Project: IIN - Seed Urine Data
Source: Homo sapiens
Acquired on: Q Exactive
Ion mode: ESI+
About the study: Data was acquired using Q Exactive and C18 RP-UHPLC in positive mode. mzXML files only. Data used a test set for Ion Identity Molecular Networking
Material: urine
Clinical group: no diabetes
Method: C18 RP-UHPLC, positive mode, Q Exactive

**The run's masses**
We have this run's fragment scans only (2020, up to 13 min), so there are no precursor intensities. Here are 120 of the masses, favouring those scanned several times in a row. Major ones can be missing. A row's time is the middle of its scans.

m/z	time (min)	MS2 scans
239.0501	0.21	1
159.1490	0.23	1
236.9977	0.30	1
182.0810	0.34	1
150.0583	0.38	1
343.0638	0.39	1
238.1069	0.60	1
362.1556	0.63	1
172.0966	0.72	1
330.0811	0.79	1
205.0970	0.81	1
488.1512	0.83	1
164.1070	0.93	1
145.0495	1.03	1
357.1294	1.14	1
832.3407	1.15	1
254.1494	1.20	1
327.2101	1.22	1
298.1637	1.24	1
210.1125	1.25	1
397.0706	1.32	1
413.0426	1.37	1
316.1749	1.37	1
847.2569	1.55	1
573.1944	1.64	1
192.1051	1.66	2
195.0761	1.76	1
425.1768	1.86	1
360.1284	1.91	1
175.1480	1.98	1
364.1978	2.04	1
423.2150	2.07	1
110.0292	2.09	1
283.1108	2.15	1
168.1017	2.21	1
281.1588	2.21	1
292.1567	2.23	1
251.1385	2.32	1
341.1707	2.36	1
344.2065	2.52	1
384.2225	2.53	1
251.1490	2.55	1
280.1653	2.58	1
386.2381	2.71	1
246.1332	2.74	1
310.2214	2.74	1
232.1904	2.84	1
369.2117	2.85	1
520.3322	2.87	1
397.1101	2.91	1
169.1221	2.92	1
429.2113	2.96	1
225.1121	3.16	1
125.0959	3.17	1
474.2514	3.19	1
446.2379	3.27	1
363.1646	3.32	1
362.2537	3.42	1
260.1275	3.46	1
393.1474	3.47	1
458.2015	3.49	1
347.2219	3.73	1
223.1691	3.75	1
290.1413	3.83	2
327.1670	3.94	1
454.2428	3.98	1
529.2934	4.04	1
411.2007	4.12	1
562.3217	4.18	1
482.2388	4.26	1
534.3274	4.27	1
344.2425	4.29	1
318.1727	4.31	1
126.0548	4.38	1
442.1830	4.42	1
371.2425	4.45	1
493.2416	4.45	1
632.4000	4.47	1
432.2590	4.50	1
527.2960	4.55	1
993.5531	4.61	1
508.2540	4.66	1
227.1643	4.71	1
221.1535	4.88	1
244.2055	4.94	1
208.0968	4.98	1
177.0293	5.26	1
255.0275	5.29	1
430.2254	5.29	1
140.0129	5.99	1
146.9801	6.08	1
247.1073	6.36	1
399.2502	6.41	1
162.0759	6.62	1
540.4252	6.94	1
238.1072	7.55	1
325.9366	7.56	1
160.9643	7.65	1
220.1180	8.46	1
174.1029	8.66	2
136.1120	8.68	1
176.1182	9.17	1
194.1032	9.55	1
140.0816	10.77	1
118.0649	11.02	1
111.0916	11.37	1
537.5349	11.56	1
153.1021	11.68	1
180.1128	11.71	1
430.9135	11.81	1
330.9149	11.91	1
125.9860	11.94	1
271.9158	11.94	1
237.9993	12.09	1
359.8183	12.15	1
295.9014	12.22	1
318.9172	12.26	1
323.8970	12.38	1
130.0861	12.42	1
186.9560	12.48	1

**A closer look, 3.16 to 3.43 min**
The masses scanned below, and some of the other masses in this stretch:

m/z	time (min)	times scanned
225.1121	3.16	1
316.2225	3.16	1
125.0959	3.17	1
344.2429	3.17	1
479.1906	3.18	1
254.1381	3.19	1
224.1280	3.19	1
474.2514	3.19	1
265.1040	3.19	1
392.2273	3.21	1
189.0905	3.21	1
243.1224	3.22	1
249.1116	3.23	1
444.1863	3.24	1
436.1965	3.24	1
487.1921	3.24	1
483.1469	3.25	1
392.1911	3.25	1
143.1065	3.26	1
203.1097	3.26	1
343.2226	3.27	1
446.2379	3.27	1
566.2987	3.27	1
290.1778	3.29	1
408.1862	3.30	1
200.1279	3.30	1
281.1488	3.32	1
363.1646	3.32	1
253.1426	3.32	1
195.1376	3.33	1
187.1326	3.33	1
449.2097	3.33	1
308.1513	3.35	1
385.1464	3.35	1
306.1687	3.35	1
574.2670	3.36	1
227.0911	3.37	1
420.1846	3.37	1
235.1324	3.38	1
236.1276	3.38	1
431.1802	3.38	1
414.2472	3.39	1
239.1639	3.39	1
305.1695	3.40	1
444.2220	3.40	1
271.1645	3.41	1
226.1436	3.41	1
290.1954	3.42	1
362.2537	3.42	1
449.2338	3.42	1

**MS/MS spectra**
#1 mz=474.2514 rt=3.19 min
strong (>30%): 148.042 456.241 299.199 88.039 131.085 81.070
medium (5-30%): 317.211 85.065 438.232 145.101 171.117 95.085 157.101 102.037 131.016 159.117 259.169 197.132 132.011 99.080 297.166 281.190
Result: Likely formula C23H39NO7S ([M+H]+, ion C23H40NO7S+).
Peaks:
81.070 C6H9+
85.065 C5H9O+
88.039 C3H6NO2+
95.085 C7H11+
99.080 C6H11O+
102.037 C4H8NS+
131.016 C5H7O2S+
131.085 C10H11+
132.011 C4H6NO2S+
145.101 C11H13+
148.042 C5H10NO2S+
157.101 C12H13+
159.117 C12H15+
171.117 C13H15+
197.132 C15H17+
259.169 C17H23O2+
281.190 C20H25O+
297.166 C20H25S+
299.199 C20H27O2+
317.211 C20H29O3+
438.232 C23H36NO5S+ loss of 2 H2O
456.241 C23H38NO6S+ loss of H2O

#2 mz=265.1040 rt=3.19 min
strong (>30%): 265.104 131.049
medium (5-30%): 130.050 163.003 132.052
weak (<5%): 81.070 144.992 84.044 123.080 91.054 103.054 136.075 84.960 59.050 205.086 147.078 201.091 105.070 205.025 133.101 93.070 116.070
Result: Likely formula C12H18O5 ([M+Na]+, ion C12H18NaO5+). A better scan would help confirm this.
Peaks:
59.050 C3H7O+
81.070 C6H9+
91.054 C7H7+
93.070 C7H9+
103.054 C8H7+
105.070 C8H9+
123.080 C8H11O+
131.049 C9H7O+
133.101 C10H13+
147.078 C8H12NaO+
205.086 C12H13O3+
265.104 C12H18NaO5+ (precursor)

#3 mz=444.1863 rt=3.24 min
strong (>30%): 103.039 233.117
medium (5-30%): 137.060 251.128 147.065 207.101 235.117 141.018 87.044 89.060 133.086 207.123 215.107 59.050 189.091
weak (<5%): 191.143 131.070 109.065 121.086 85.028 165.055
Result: Tentative composition C20H30NO10+.
Peaks:
59.050 C3H7O+
85.028 C4H5O2+
87.044 C4H7O2+
89.060 C4H9O2+
103.039 C4H7O3+
109.065 C7H9O+
121.086 C5H13O3+
131.070 C6H11O3+
133.086 C6H13O3+
137.060 C8H9O2+
141.018 C6H5O4+
147.065 C6H11O4+
165.055 C9H9O3+
189.091 C12H13O2+
191.143 C13H19O+
207.101 C12H15O3+
207.123 C9H19O5+
215.107 C14H15O2+
233.117 C14H17O3+
235.117 C10H19O6+
251.128 C14H19O4+

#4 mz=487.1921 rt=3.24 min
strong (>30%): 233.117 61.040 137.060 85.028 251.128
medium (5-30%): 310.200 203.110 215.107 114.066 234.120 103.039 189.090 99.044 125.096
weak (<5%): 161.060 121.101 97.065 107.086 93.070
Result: Small ions: 125.096 C8H13O+, 114.066 C4H8N3O+, 103.039 C4H7O3+, 99.044 C5H7O2+, 85.028 C4H5O2+.

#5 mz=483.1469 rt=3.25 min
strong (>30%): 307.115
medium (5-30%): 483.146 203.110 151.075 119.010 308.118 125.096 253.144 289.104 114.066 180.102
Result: Likely formula C20H28O12 ([M+Na]+, ion C20H28NaO12+).
Peaks:
119.010 C5H4NaO2+
125.096 C8H13O+
151.075 C9H11O2+
253.144 C14H21O4+
289.104 C14H18NaO5+
307.115 C14H20NaO6+
483.146 C20H28NaO12+ (precursor)

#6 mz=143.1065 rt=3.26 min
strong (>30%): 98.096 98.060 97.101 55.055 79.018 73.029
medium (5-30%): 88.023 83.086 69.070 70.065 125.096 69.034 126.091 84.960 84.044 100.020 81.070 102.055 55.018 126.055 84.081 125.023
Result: Likely formula C8H14O2 ([M+H]+, ion C8H15O2+). Some main peaks are unassigned, so the spectrum may be mixed.

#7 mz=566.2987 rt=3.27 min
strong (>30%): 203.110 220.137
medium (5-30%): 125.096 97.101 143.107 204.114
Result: Small ions: 143.107 C8H15O2+, 125.096 C8H13O+, 97.101 C7H13+. Formula candidates: C26H48NO10S+ 0.17.

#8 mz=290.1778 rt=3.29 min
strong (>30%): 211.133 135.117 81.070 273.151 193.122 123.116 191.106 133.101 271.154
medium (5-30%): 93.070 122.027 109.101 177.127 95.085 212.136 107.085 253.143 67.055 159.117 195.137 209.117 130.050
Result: The ion is C14H28NO3S+. A better scan would help confirm this.
Peaks:
67.055 C5H7+
81.070 C6H9+
93.070 C7H9+
95.085 C7H11+
107.085 C8H11+
109.101 C8H13+
123.116 C9H15+
133.101 C10H13+
135.117 C10H15+
159.117 C12H15+
177.127 C12H17O+
193.122 C12H17O2+
195.137 C12H19O2+
211.133 C12H19O3+
273.151 C14H25O3S+ loss of NH3

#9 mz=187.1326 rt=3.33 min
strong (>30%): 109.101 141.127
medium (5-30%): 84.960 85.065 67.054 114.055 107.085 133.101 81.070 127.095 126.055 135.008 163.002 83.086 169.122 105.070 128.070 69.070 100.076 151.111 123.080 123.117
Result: Likely formula C10H18O3 ([M+H]+, ion C10H19O3+).
Peaks:
67.054 C5H7+
69.070 C5H9+
81.070 C6H9+
83.086 C6H11+
85.065 C5H9O+
105.070 C8H9+
107.085 C8H11+
109.101 C8H13+ loss of C2H6O3
123.080 C8H11O+
123.117 C9H15+ loss of CH2O2 + H2O
133.101 C10H13+ loss of 3 H2O
141.127 C9H17O+ loss of CH2O2
151.111 C10H15O+ loss of 2 H2O
169.122 C10H17O2+ loss of H2O
Candidates for C10H18O3 [M+H]+, with the chance of each:
5-Oxodecanoic acid, CCCCCC(=O)CCCC(=O)O, p=0.11
none of these, p=0.89

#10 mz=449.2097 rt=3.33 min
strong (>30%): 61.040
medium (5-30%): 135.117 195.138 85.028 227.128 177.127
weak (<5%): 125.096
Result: Formula candidates: C23H33N2O5S+ 0.59. If right, neutral C23H32N2O5S, [M+H]+. Assuming C23H33N2O5S+: fragments: 227.128 C12H19O4+, 195.138 C12H19O2+, 177.127 C12H17O+, 135.117 C10H15+, 125.096 C8H13O+, 85.028 C4H5O2+.

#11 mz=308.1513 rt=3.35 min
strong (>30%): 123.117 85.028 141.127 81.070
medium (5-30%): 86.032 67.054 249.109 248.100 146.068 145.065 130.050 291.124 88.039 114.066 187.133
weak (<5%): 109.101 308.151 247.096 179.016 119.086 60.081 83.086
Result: Likely formula C13H25NO5S ([M+H]+, ion C13H26NO5S+).
Peaks:
60.081 C3H10N+
67.054 C5H7+
81.070 C6H9+
83.086 C6H11+
85.028 C4H5O2+
109.101 C8H13+
119.086 C9H11+
123.117 C9H15+
130.050 C5H8NO3+
141.127 C9H17O+
145.065 C10H9O+
187.133 C10H19O3+
308.151 C13H26NO5S+ (precursor)

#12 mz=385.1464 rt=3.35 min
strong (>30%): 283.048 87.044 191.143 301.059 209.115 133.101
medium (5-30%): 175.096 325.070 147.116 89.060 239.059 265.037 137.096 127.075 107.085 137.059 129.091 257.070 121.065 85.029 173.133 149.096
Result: Tentative composition C16H26NaO9+. A better scan would help confirm this.
Peaks:
85.029 C4H5O2+
87.044 C4H7O2+
89.060 C4H9O2+
107.085 C8H11+
121.065 C8H9O+
127.075 C7H11O2+
129.091 C7H13O2+
133.101 C10H13+
137.059 C8H9O2+
137.096 C9H13O+
147.116 C11H15+
149.096 C10H13O+
173.133 C13H17+
175.096 C8H15O4+
191.143 C13H19O+
209.115 C10H18NaO3+

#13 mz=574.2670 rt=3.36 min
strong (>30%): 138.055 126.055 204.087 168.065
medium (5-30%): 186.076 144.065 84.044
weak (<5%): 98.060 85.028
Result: Tentative composition C27H44NO10S+.
Peaks:
84.044 C4H6NO+
85.028 C4H5O2+
98.060 C5H8NO+
126.055 C6H8NO2+
138.055 C7H8NO2+
144.065 C6H10NO3+
168.065 C8H10NO3+
186.076 C8H12NO4+
204.087 C8H14NO5+

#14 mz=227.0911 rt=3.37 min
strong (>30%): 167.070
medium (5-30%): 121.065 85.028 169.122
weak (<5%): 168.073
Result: Likely formula C11H14O5 ([M+H]+, ion C11H15O5+).
Peaks:
85.028 C4H5O2+
121.065 C8H9O+
167.070 C9H11O3+ loss of C2H4O2

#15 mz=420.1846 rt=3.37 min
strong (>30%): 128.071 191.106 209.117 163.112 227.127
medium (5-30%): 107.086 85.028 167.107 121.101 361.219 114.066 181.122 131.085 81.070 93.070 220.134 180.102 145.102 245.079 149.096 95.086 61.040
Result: Tentative composition C18H30NO10+. A better scan would help confirm this.
Peaks:
81.070 C6H9+
85.028 C4H5O2+
93.070 C7H9+
95.086 C7H11+
107.086 C8H11+
121.101 C9H13+
131.085 C10H11+
145.102 C11H13+
149.096 C10H13O+
163.112 C11H15O+
167.107 C10H15O2+
180.102 C10H14NO2+
181.122 C11H17O2+
191.106 C12H15O2+
209.117 C12H17O3+
220.134 C13H18NO2+
227.127 C12H19O4+

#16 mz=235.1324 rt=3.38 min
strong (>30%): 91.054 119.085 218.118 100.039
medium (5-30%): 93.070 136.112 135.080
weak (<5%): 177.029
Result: Likely formula C14H18O3 ([M+H]+, ion C14H19O3+).
Peaks:
91.054 C7H7+
93.070 C7H9+
119.085 C9H11+
135.080 C9H11O+

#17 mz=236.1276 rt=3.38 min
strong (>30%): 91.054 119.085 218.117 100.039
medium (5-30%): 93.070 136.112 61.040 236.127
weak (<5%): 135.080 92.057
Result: Likely 4-oxo-4-(1-phenylpropan-2-ylamino)butanoic acid, CC(Cc1ccccc1)NC(=O)CCC(=O)O (C13H17NO3, [M+H]+).
Peaks:
91.054 C7H7+ benzyl/tropylium
93.070 C7H9+ from *Cc1ccccc1
100.039 C4H6NO2+
119.085 C9H11+ from *C(C)Cc1ccccc1
135.080 C9H11O+
136.112 C9H14N+ from *NC(C)Cc1ccccc1
218.117 C13H16NO2+ loss of H2O
236.127 C13H18NO3+ (precursor)
Candidates for C13H17NO3 [M+H]+, with the chance of each:
4-oxo-4-(1-phenylpropan-2-ylamino)butanoic acid, CC(Cc1ccccc1)NC(=O)CCC(=O)O, p=0.71
none of these, p=0.29

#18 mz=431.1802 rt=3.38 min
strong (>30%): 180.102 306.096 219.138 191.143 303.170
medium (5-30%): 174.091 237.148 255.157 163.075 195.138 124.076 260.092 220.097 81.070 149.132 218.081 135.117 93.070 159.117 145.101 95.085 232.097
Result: Formula candidates: C22H27N2O7+ 0.66. If right, neutral C22H26N2O7, [M+H]+. Assuming C22H27N2O7+: fragment formulas: 306.096 C15H16NO6+, 303.170 C17H23N2O3+, 260.092 C14H14NO4+, 237.148 C14H21O3+, 232.097 C13H14NO3+, 220.097 C12H14NO3+, 219.138 C14H19O2+, 218.081 C12H12NO3+, 195.138 C12H19O2+, 191.143 C13H19O+, 180.102 C10H14NO2+, 174.091 C11H12NO+, 163.075 C10H11O2+, 159.117 C12H15+, 149.132 C11H17+, 145.101 C11H13+, 135.117 C10H15+, 124.076 C7H10NO+, 95.085 C7H11+, 93.070 C7H9+, 81.070 C6H9+.

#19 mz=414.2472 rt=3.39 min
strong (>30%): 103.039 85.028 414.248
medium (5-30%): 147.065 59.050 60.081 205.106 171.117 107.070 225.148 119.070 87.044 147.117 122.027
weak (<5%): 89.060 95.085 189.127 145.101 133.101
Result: The ion is C21H36NO7+. A better scan would help confirm this.
Peaks:
59.050 C3H7O+
60.081 C3H10N+
85.028 C4H5O2+
87.044 C4H7O2+
89.060 C4H9O2+
95.085 C7H11+
103.039 C4H7O3+
107.070 C4H11O3+
119.070 C5H11O3+
133.101 C10H13+
145.101 C11H13+
147.065 C6H11O4+
147.117 C11H15+
171.117 C13H15+
189.127 C13H17O+
205.106 C9H17O5+
225.148 C13H21O3+
414.248 C21H36NO7+ (precursor)

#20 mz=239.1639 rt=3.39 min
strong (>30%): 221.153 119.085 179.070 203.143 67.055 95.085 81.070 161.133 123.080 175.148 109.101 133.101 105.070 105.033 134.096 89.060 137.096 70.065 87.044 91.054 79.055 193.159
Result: Losses from the precursor: H2O to 221.153, 2 H2O to 203.143, CH2O2 to 193.159, CH2O2 + H2O to 175.148. Small ions: 161.133 C12H17+, 137.096 C9H13O+, 133.101 C10H13+, 123.080 C8H11O+, 119.085 C9H11+, 109.101 C8H13+, 105.070 C8H9+, 95.085 C7H11+, 91.054 C7H7+, 89.060 C4H9O2+, 87.044 C4H7O2+, 81.070 C6H9+, 79.055 C6H7+, 67.055 C5H7+. Often a marker: 91.054 (benzyl or tropylium), 89.060 (polyethylene glycol unit); isomers are possible.

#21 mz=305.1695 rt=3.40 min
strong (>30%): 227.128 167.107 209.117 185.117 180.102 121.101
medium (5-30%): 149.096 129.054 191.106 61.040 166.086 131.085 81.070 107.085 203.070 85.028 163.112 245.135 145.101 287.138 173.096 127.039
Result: Small ions: 163.112 C11H15O+, 149.096 C10H13O+, 145.101 C11H13+, 131.085 C10H11+, 129.054 C6H9O3+, 127.039 C6H7O3+, 121.101 C9H13+, 107.085 C8H11+, 85.028 C4H5O2+, 81.070 C6H9+. Formula candidates: C13H25N2O6+ 0.28.

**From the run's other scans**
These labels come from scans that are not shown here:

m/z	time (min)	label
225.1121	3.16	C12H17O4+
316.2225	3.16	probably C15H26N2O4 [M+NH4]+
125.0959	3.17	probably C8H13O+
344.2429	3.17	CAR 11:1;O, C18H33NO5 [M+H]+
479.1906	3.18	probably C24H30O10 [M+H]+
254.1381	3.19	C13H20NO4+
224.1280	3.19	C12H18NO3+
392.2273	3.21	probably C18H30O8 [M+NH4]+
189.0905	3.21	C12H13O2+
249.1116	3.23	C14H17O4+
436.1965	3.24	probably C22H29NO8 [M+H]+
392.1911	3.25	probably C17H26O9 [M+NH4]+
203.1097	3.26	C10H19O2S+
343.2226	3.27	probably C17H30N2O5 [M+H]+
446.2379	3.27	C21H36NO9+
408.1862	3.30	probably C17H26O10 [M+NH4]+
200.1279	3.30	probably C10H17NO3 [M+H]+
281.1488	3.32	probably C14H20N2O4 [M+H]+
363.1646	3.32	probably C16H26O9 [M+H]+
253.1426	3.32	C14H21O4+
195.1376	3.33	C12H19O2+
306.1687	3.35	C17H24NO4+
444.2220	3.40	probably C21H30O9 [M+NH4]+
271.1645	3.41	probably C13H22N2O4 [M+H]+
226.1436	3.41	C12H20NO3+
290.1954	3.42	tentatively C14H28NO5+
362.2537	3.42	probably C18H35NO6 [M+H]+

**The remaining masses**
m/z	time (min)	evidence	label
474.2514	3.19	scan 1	probably C23H39NO7S [M+H]+
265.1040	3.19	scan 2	probably C12H18O5 [M+Na]+
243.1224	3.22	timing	probably [M+H]+ of the molecule that gives 265.1040 (C12H18O5)
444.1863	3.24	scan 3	tentatively C20H30NO10+
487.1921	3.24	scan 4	unassigned
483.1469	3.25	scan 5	probably C20H28O12 [M+Na]+
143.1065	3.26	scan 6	probably C8H14O2 [M+H]+ (the spectrum may be mixed)
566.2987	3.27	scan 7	unassigned
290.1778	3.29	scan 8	probably C14H28NO3S+
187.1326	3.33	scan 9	probably C10H18O3 [M+H]+
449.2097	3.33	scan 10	unassigned
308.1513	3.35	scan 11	probably C13H25NO5S [M+H]+
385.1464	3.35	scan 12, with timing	probably [M+Na]+ of the molecule that gives 363.1646 (C16H26O9)
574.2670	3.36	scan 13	tentatively C27H44NO10S+
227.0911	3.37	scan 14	probably C11H14O5 [M+H]+
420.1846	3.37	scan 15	tentatively C18H30NO10+
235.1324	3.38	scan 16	probably C14H18O3 [M+H]+
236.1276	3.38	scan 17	likely 4-oxo-4-(1-phenylpropan-2-ylamino)butanoic acid, C13H17NO3 [M+H]+
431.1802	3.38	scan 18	unassigned
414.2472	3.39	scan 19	probably C21H36NO7+
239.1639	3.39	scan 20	unassigned
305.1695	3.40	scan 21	unassigned
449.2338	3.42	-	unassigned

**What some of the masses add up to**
- At 3.19 min, 2 masses probably come from one molecule, C12H18O5: 265.1040 [M+Na]+ and 243.1224 [M+H]+.
- At 3.32 min, 2 masses probably come from one molecule, C16H26O9: 363.1646 [M+H]+ and 385.1464 [M+Na]+.